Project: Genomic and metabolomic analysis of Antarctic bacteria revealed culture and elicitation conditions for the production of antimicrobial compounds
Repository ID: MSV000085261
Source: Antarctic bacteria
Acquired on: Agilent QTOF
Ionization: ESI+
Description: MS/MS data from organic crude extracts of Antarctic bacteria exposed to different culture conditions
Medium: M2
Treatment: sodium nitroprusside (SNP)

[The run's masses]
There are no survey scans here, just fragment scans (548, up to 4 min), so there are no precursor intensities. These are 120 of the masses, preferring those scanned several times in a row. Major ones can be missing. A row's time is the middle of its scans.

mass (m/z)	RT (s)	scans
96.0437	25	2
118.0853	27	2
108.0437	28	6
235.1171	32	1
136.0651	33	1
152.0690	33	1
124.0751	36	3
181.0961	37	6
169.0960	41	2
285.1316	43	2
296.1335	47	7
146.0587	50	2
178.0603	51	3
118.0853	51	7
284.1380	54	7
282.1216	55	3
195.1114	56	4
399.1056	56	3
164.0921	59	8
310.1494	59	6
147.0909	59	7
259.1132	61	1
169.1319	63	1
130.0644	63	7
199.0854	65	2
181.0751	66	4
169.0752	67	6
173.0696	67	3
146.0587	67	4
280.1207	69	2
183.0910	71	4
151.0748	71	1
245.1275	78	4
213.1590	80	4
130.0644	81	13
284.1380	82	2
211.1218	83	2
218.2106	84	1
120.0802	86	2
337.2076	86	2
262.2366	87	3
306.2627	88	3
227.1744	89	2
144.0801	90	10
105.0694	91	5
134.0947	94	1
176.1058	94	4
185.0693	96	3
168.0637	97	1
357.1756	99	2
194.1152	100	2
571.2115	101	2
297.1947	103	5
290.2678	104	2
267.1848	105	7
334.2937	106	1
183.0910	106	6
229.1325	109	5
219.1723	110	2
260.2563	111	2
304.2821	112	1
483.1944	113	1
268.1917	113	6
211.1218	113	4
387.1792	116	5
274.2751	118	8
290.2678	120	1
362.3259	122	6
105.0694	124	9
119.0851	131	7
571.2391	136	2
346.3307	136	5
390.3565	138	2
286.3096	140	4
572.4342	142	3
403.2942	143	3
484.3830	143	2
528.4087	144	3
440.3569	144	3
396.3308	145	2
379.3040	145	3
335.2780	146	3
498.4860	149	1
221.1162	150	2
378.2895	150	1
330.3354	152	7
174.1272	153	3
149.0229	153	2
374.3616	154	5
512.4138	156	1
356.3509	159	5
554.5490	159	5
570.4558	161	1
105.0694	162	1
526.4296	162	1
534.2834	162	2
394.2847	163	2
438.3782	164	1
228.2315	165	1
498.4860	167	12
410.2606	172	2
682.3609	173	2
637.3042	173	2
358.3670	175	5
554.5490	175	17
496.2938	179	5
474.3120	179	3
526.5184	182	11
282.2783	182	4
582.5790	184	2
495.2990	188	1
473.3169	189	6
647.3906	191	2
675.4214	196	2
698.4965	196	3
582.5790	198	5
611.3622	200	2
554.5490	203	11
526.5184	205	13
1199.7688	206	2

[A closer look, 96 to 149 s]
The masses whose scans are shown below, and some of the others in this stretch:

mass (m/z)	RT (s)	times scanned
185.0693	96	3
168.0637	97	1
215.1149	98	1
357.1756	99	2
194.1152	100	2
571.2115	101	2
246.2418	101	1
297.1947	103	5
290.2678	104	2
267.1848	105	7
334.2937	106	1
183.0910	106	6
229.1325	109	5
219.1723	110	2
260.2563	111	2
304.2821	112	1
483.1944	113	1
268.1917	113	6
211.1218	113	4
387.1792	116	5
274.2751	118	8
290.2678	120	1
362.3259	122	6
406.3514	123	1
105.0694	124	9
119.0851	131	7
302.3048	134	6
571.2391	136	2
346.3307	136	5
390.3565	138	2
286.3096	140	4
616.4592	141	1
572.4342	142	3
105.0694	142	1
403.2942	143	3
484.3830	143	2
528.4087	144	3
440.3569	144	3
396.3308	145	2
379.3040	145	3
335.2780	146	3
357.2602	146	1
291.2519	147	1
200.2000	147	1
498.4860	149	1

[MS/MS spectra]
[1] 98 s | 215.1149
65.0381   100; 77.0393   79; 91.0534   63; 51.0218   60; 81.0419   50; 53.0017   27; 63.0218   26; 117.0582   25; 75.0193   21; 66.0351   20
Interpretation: Likely formula C13H14N2O ([M+H]+, ion C13H15N2O+). A better scan would help confirm this.
Peak assignments: 91.0534 = C7H7+ | 77.0393 = C6H5+ | 66.0351 = C4H4N+ | 65.0381 = C5H5+ | 63.0218 = C5H3+ | 53.0017 = C3HO+ | 51.0218 = C4H3+

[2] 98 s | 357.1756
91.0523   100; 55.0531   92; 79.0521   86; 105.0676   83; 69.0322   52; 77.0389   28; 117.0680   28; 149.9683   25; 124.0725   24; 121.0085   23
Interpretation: Likely formula C15H24N4O6 ([M+H]+, ion C15H25N4O6+). A better scan would help confirm this.
Peak assignments: 117.0680 = C9H9+ | 91.0523 = C7H7+ | 77.0389 = C6H5+ | 69.0322 = C4H5O+ | 55.0531 = C4H7+
Structure candidates for C15H24N4O6 [M+H]+, most likely first: Valopicitabine, CC(C)C(N)C(=O)OC1C(CO)OC(n2ccc(=N)nc2O)C1(C)O 35% | not listed 65%

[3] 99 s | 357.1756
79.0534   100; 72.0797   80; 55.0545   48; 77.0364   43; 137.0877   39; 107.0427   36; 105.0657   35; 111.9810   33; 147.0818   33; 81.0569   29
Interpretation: Likely formula C15H24N4O6 ([M+H]+, ion C15H25N4O6+). A better scan would help confirm this.
Peak assignments: 105.0657 = C3H9N2O2+ | 79.0534 = C6H7+ | 72.0797 = C4H10N+ | 55.0545 = C4H7+
Structure candidates for C15H24N4O6 [M+H]+, most likely first: Valopicitabine, CC(C)C(N)C(=O)OC1C(CO)OC(n2ccc(=N)nc2O)C1(C)O 35% | not listed 65%

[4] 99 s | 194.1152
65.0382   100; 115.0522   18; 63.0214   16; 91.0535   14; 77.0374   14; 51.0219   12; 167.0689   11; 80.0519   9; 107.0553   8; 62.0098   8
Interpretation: Tentative composition C11H16NO2+.
Peak assignments: 91.0535 = C7H7+ | 77.0374 = C6H5+ | 65.0382 = C5H5+ | 63.0214 = C5H3+ | 51.0219 = C4H3+

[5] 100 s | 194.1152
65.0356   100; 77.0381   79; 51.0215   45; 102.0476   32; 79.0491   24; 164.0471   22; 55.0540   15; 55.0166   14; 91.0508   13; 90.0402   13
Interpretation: Tentative composition C11H16NO2+. Some main peaks are unassigned, so the spectrum may be mixed.

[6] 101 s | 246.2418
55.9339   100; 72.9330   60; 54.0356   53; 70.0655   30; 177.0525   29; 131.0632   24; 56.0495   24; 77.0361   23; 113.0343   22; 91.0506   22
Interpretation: Tentative composition C14H32NO2+. Some main peaks are unassigned, so the spectrum may be mixed.

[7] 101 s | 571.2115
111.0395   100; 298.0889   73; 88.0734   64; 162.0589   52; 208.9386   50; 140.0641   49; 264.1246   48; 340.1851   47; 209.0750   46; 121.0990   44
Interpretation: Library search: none. Formula: undetermined.

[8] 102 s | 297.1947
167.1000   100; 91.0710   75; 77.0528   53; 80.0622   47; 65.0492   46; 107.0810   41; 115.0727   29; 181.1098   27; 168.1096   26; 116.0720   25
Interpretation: Composition C19H25N2O+; not identified further. A better scan would help confirm this. Some main peaks are unassigned, so the spectrum may be mixed.

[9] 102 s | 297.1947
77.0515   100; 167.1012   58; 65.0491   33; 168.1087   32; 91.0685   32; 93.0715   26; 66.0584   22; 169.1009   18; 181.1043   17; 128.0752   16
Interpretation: Composition C19H25N2O+; not identified further. A better scan would help confirm this. Some main peaks are unassigned, so the spectrum may be mixed.

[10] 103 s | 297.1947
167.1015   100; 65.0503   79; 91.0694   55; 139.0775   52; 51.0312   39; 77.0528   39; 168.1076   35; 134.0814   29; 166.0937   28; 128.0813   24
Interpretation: Composition C19H25N2O+; not identified further. A better scan would help confirm this. Some main peaks are unassigned, so the spectrum may be mixed.

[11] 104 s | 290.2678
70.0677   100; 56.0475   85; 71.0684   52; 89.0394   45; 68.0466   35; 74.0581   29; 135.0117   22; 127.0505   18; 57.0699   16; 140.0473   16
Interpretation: Composition C16H36NO3+; not identified further. A better scan would help confirm this. Some main peaks are unassigned, so the spectrum may be mixed.

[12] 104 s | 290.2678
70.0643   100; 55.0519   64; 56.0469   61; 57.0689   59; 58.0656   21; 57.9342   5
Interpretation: Likely formula C16H35NO3 ([M+H]+, ion C16H36NO3+).
Peak assignments: 70.0643 = C4H8N+ | 58.0656 = C3H8N+ | 57.0689 = C4H9+
Structure candidates for C16H35NO3 [M+H]+, most likely first: 2-[decyl-[2-(2-hydroxyethoxy)ethyl]amino]ethanol, CCCCCCCCCCN(CCO)CCOCCO 43% | 2-[2-decoxyethyl(2-hydroxyethyl)amino]ethanol, CCCCCCCCCCOCCN(CCO)CCO 30% | not listed 27%

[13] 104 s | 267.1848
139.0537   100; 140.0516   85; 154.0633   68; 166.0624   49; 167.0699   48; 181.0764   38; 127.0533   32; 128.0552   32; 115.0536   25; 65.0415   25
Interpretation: Probably not a sample metabolite as such: calcium adduct ion, CaC14H29NO+.

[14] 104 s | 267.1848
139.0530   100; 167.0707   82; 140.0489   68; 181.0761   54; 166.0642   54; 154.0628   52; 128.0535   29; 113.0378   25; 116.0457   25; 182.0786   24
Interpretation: Probably not a sample metabolite as such: calcium adduct ion, CaC14H29NO+.

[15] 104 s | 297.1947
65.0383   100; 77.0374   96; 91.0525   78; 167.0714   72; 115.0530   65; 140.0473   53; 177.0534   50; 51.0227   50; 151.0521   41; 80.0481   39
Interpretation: Likely formula C19H24N2O ([M+H]+, ion C19H25N2O+).
Peak assignments: 151.0521 = C12H7+ | 115.0530 = C9H7+ | 91.0525 = C7H7+ | 80.0481 = C5H6N+ | 77.0374 = C6H5+ | 65.0383 = C5H5+ | 51.0227 = C4H3+

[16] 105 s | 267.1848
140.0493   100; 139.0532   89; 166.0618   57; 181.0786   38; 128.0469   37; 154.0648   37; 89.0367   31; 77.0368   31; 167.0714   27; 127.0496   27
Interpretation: Probably not a sample metabolite as such: calcium adduct ion, CaC14H29NO+.

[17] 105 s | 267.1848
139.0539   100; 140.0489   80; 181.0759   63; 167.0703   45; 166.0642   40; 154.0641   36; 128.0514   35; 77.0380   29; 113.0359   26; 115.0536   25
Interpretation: Probably not a sample metabolite as such: calcium adduct ion, CaC14H29NO+.

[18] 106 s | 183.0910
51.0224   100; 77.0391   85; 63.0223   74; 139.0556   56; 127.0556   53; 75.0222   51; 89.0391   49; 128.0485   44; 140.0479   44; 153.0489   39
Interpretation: Likely formula C12H10N2 ([M+H]+, ion C12H11N2+).
Peak assignments: 140.0479 = C10H6N+ (loss of C2H5N) | 128.0485 = C9H6N+ (loss of C3H5N) | 89.0391 = C7H5+ (loss of C5H6N2) | 77.0391 = C6H5+ | 63.0223 = C5H3+ | 51.0224 = C4H3+
Structure candidates for C12H10N2 [M+H]+, most likely first: 5,10-dihydrophenazine, c1ccc2c(c1)Nc1ccccc1N2 7% | 9H-carbazol-3-amine, Nc1ccc2[nH]c3ccccc3c2c1 5% | not listed 88%

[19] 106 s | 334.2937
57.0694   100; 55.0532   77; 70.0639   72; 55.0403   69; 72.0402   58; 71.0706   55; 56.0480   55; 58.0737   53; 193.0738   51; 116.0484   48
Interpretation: Tentative composition C18H40NO4+.

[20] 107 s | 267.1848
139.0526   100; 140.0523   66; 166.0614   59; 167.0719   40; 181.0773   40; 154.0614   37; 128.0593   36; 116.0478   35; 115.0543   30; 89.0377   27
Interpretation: Probably not a sample metabolite as such: calcium adduct ion, CaC14H29NO+.

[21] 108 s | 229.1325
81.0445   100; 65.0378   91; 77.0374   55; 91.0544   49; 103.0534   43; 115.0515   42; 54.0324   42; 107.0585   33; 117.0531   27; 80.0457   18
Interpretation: Likely formula C14H16N2O ([M+H]+, ion C14H17N2O+).
Peak assignments: 107.0585 = C6H7N2+ | 103.0534 = C8H7+ | 91.0544 = C7H7+ | 81.0445 = C4H5N2+ | 77.0374 = C6H5+ | 65.0378 = C5H5+ | 54.0324 = C3H4N+
Structure candidates for C14H16N2O [M+H]+, most likely first: 1-(3-cyclopropylimidazol-4-yl)-2-phenylethanol, OC(Cc1ccccc1)c1cncn1C1CC1 14% | not listed 86%

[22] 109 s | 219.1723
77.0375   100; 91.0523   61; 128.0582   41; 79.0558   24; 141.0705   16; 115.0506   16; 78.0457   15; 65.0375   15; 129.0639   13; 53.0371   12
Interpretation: Likely formula C15H22O ([M+H]+, ion C15H23O+). A better scan would help confirm this.
Peak assignments: 91.0523 = C7H7+ | 77.0375 = C6H5+ | 65.0375 = C5H5+ | 53.0371 = C4H5+

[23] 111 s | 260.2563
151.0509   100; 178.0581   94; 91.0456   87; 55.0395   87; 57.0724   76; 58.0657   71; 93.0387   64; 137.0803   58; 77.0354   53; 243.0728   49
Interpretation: Tentative composition C15H34NO2+. A better scan would help confirm this. Some main peaks are unassigned, so the spectrum may be mixed.

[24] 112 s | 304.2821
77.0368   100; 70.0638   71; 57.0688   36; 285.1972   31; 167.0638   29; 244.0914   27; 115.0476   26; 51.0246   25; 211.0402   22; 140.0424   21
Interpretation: Tentative composition C17H38NO3+. A better scan would help confirm this. Some main peaks are unassigned, so the spectrum may be mixed.

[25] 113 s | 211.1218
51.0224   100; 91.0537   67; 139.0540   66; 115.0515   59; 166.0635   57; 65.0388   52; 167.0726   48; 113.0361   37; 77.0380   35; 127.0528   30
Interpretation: Likely formula C14H14N2 ([M+H]+, ion C14H15N2+).
Peak assignments: 166.0635 = C12H8N+ (loss of C2H7N) | 139.0540 = C11H7+ (loss of C3H8N2) | 127.0528 = C10H7+ (loss of C4H8N2) | 91.0537 = C7H7+ | 77.0380 = C6H5+ | 65.0388 = C5H5+ | 51.0224 = C4H3+
Structure candidates for C14H14N2 [M+H]+, most likely first: N,N-diphenylaziridin-1-amine, c1ccc(N(c2ccccc2)N2CC2)cc1 7% | 2-ethenyl-1,1-diphenylhydrazine, C=CNN(c1ccccc1)c1ccccc1 5% | not listed 88%

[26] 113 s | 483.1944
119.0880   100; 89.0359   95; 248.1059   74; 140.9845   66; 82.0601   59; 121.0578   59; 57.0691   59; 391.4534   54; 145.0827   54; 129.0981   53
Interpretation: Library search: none. Formula: undetermined. Fragments with one fitting formula: 57.0691 C4H9+.

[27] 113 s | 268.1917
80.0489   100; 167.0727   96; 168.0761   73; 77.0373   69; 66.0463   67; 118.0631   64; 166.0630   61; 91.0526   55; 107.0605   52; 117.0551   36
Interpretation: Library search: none. Formula: undetermined.

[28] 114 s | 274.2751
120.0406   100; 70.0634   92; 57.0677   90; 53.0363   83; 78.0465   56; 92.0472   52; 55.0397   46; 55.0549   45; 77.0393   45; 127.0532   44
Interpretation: Tentative composition C16H36NO2+. A better scan would help confirm this. Some main peaks are unassigned, so the spectrum may be mixed.

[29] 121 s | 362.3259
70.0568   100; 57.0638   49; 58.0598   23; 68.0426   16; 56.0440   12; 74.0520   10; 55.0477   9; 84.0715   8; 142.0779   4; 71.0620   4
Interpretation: Tentative composition C20H44NO4+. A better scan would help confirm this. Some main peaks are unassigned, so the spectrum may be mixed.

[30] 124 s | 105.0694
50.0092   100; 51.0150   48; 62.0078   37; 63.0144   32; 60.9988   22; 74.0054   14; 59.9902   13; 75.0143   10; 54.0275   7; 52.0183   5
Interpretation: Composition C8H9+; not identified further. Some main peaks are unassigned, so the spectrum may be mixed.

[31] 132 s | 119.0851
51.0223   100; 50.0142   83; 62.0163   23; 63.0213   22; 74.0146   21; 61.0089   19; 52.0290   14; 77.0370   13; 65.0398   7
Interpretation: Composition C9H11+; not identified further.
Peak assignments: 77.0370 = C6H5+ (loss of C3H6) | 65.0398 = C5H5+ (loss of C4H6) | 63.0213 = C5H3+ (loss of C4H8) | 51.0223 = C4H3+ (loss of C5H8)

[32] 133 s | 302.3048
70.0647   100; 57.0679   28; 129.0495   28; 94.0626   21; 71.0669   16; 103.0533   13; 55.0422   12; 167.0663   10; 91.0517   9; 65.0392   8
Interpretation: Likely formula C18H39NO2 ([M+H]+, ion C18H40NO2+).

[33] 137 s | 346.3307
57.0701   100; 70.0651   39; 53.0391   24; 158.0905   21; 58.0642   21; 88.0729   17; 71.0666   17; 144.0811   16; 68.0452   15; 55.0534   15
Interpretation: [M+H]+ of C20H43NO3; a weak lead is 2-[2-(2-hydroxyethoxy)ethyl-tetradecylamino]ethanol, CCCCCCCCCCCCCCN(CCO)CCOCCO or something close to it. A better scan would help confirm this.
Peak assignments: 70.0651 = C4H8N+ | 58.0642 = C3H8N+ | 57.0701 = C4H9+ | 55.0534 = C4H7+ | 53.0391 = C4H5+

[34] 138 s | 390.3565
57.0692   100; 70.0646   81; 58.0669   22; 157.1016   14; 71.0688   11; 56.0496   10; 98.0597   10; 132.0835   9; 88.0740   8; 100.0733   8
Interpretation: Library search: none. Ranked ion formulas (unconfirmed): C22H48NO4+, score 0.42. Fragments with one fitting formula: 88.0740 C4H10NO+, 70.0646 C4H8N+, 57.0692 C4H9+, 56.0496 C3H6N+.

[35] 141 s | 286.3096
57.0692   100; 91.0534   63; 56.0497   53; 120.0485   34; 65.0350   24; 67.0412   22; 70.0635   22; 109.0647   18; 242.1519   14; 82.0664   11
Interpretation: Tentative composition C18H40NO+. A better scan would help confirm this.

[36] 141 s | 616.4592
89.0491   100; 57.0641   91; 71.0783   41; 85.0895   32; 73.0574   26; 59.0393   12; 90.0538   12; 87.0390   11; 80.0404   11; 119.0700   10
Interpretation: Tentative composition C30H66NO11+. A better scan would help confirm this. Some main peaks are unassigned, so the spectrum may be mixed.

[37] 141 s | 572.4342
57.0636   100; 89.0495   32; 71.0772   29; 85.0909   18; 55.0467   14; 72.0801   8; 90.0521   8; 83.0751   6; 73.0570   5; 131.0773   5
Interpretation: Composition C28H62NO10+; not identified further. A better scan would help confirm this. Some main peaks are unassigned, so the spectrum may be mixed.

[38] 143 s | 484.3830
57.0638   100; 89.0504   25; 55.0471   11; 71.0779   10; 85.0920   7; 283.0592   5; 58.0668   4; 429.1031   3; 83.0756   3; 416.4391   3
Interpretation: Tentative composition C24H54NO8+. A better scan would help confirm this. Some main peaks are unassigned, so the spectrum may be mixed.

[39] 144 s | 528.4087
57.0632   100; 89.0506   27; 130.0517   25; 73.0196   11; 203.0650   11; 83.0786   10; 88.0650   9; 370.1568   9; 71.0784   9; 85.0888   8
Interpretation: Tentative composition C26H58NO9+. A better scan would help confirm this. Some main peaks are unassigned, so the spectrum may be mixed.

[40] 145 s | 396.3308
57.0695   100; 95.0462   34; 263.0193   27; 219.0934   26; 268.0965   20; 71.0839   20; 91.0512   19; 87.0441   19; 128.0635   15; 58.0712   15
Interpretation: Tentative composition C20H46NO6+. A better scan would help confirm this. Some main peaks are unassigned, so the spectrum may be mixed.

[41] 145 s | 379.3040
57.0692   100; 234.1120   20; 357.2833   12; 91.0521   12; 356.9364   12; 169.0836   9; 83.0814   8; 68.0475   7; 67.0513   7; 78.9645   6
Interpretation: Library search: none. Ranked ion formulas (unconfirmed): C20H43O6+, score 0.14. Fragments with one fitting formula: 57.0692 C4H9+.

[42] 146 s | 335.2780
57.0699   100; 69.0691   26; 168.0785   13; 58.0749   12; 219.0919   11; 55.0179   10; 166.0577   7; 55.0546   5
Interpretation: Likely formula C18H38O5 ([M+H]+, ion C18H39O5+). A better scan would help confirm this.
Peak assignments: 69.0691 = C5H9+ | 57.0699 = C4H9+ | 55.0546 = C4H7+ | 55.0179 = C3H3O+
Structure candidates for C18H38O5 [M+H]+, most likely first: 2-[2-[2-(2-decoxyethoxy)ethoxy]ethoxy]ethanol, CCCCCCCCCCOCCOCCOCCOCCO 42% | 2-[2-[2-[2-(3-methylnonoxy)ethoxy]ethoxy]ethoxy]ethanol, CCCCCCC(C)CCOCCOCCOCCOCCO 5% | not listed 53%

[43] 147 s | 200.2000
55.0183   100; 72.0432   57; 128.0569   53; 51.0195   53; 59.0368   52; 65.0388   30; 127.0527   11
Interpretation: Likely formula C12H25NO ([M+H]+, ion C12H26NO+).
Peak assignments: 72.0432 = C3H6NO+ | 65.0388 = C5H5+ | 55.0183 = C3H3O+

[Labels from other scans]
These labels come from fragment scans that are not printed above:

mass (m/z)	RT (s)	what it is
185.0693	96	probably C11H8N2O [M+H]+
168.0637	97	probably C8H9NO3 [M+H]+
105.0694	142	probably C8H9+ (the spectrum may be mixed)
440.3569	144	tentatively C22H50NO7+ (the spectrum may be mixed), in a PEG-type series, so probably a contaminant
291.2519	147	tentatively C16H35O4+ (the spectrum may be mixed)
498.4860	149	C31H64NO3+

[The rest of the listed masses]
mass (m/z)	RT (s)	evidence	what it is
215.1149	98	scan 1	probably C13H14N2O [M+H]+
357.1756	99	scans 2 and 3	probably C15H24N4O6 [M+H]+
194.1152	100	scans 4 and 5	tentatively C11H16NO2+
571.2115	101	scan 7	unknown
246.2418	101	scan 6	tentatively C14H32NO2+ (the spectrum may be mixed)
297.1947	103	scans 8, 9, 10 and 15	probably C19H24N2O [M+H]+
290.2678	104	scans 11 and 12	probably C16H35NO3 [M+H]+
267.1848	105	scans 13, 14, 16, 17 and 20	probably a calcium adduct ion
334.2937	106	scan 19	tentatively C18H40NO4+
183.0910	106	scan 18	probably C12H10N2 [M+H]+
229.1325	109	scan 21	probably C14H16N2O [M+H]+
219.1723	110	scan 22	probably C15H22O [M+H]+
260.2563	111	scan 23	tentatively C15H34NO2+ (the spectrum may be mixed)
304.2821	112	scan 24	tentatively C17H38NO3+ (the spectrum may be mixed)
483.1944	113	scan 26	unknown
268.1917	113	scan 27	unknown
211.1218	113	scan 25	probably C14H14N2 [M+H]+
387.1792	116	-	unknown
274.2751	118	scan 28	tentatively C16H36NO2+ (the spectrum may be mixed)
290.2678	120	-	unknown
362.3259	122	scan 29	tentatively C20H44NO4+ (the spectrum may be mixed)
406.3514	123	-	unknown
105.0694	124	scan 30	probably C8H9+ (the spectrum may be mixed)
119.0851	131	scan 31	C9H11+
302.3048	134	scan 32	probably C18H39NO2 [M+H]+
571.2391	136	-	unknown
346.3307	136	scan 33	tentatively 2-[2-(2-hydroxyethoxy)ethyl-tetradecylamino]ethanol or an isomer, C20H43NO3 [M+H]+, usually a lab contaminant
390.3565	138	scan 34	unknown
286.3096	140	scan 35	tentatively C18H40NO+
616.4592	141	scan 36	tentatively C30H66NO11+ (the spectrum may be mixed), in a PEG-type series, so probably a contaminant
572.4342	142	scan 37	probably C28H62NO10+ (the spectrum may be mixed), in a PEG-type series, so probably a contaminant
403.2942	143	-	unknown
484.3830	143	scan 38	tentatively C24H54NO8+ (the spectrum may be mixed), in a PEG-type series, so probably a contaminant
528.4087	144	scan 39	tentatively C26H58NO9+ (the spectrum may be mixed), in a PEG-type series, so probably a contaminant
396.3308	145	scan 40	tentatively C20H46NO6+ (the spectrum may be mixed), in a PEG-type series, so probably a contaminant
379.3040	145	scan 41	unknown
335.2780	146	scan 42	probably C18H38O5 [M+H]+
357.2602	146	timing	probably [M+Na]+ of the molecule that gives 335.2780 (C18H38O5)
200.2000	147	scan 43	probably C12H25NO [M+H]+

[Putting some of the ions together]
- At 146 s, 2 masses probably come from one molecule, C18H38O5: 335.2780 [M+H]+ and 357.2602 [M+Na]+.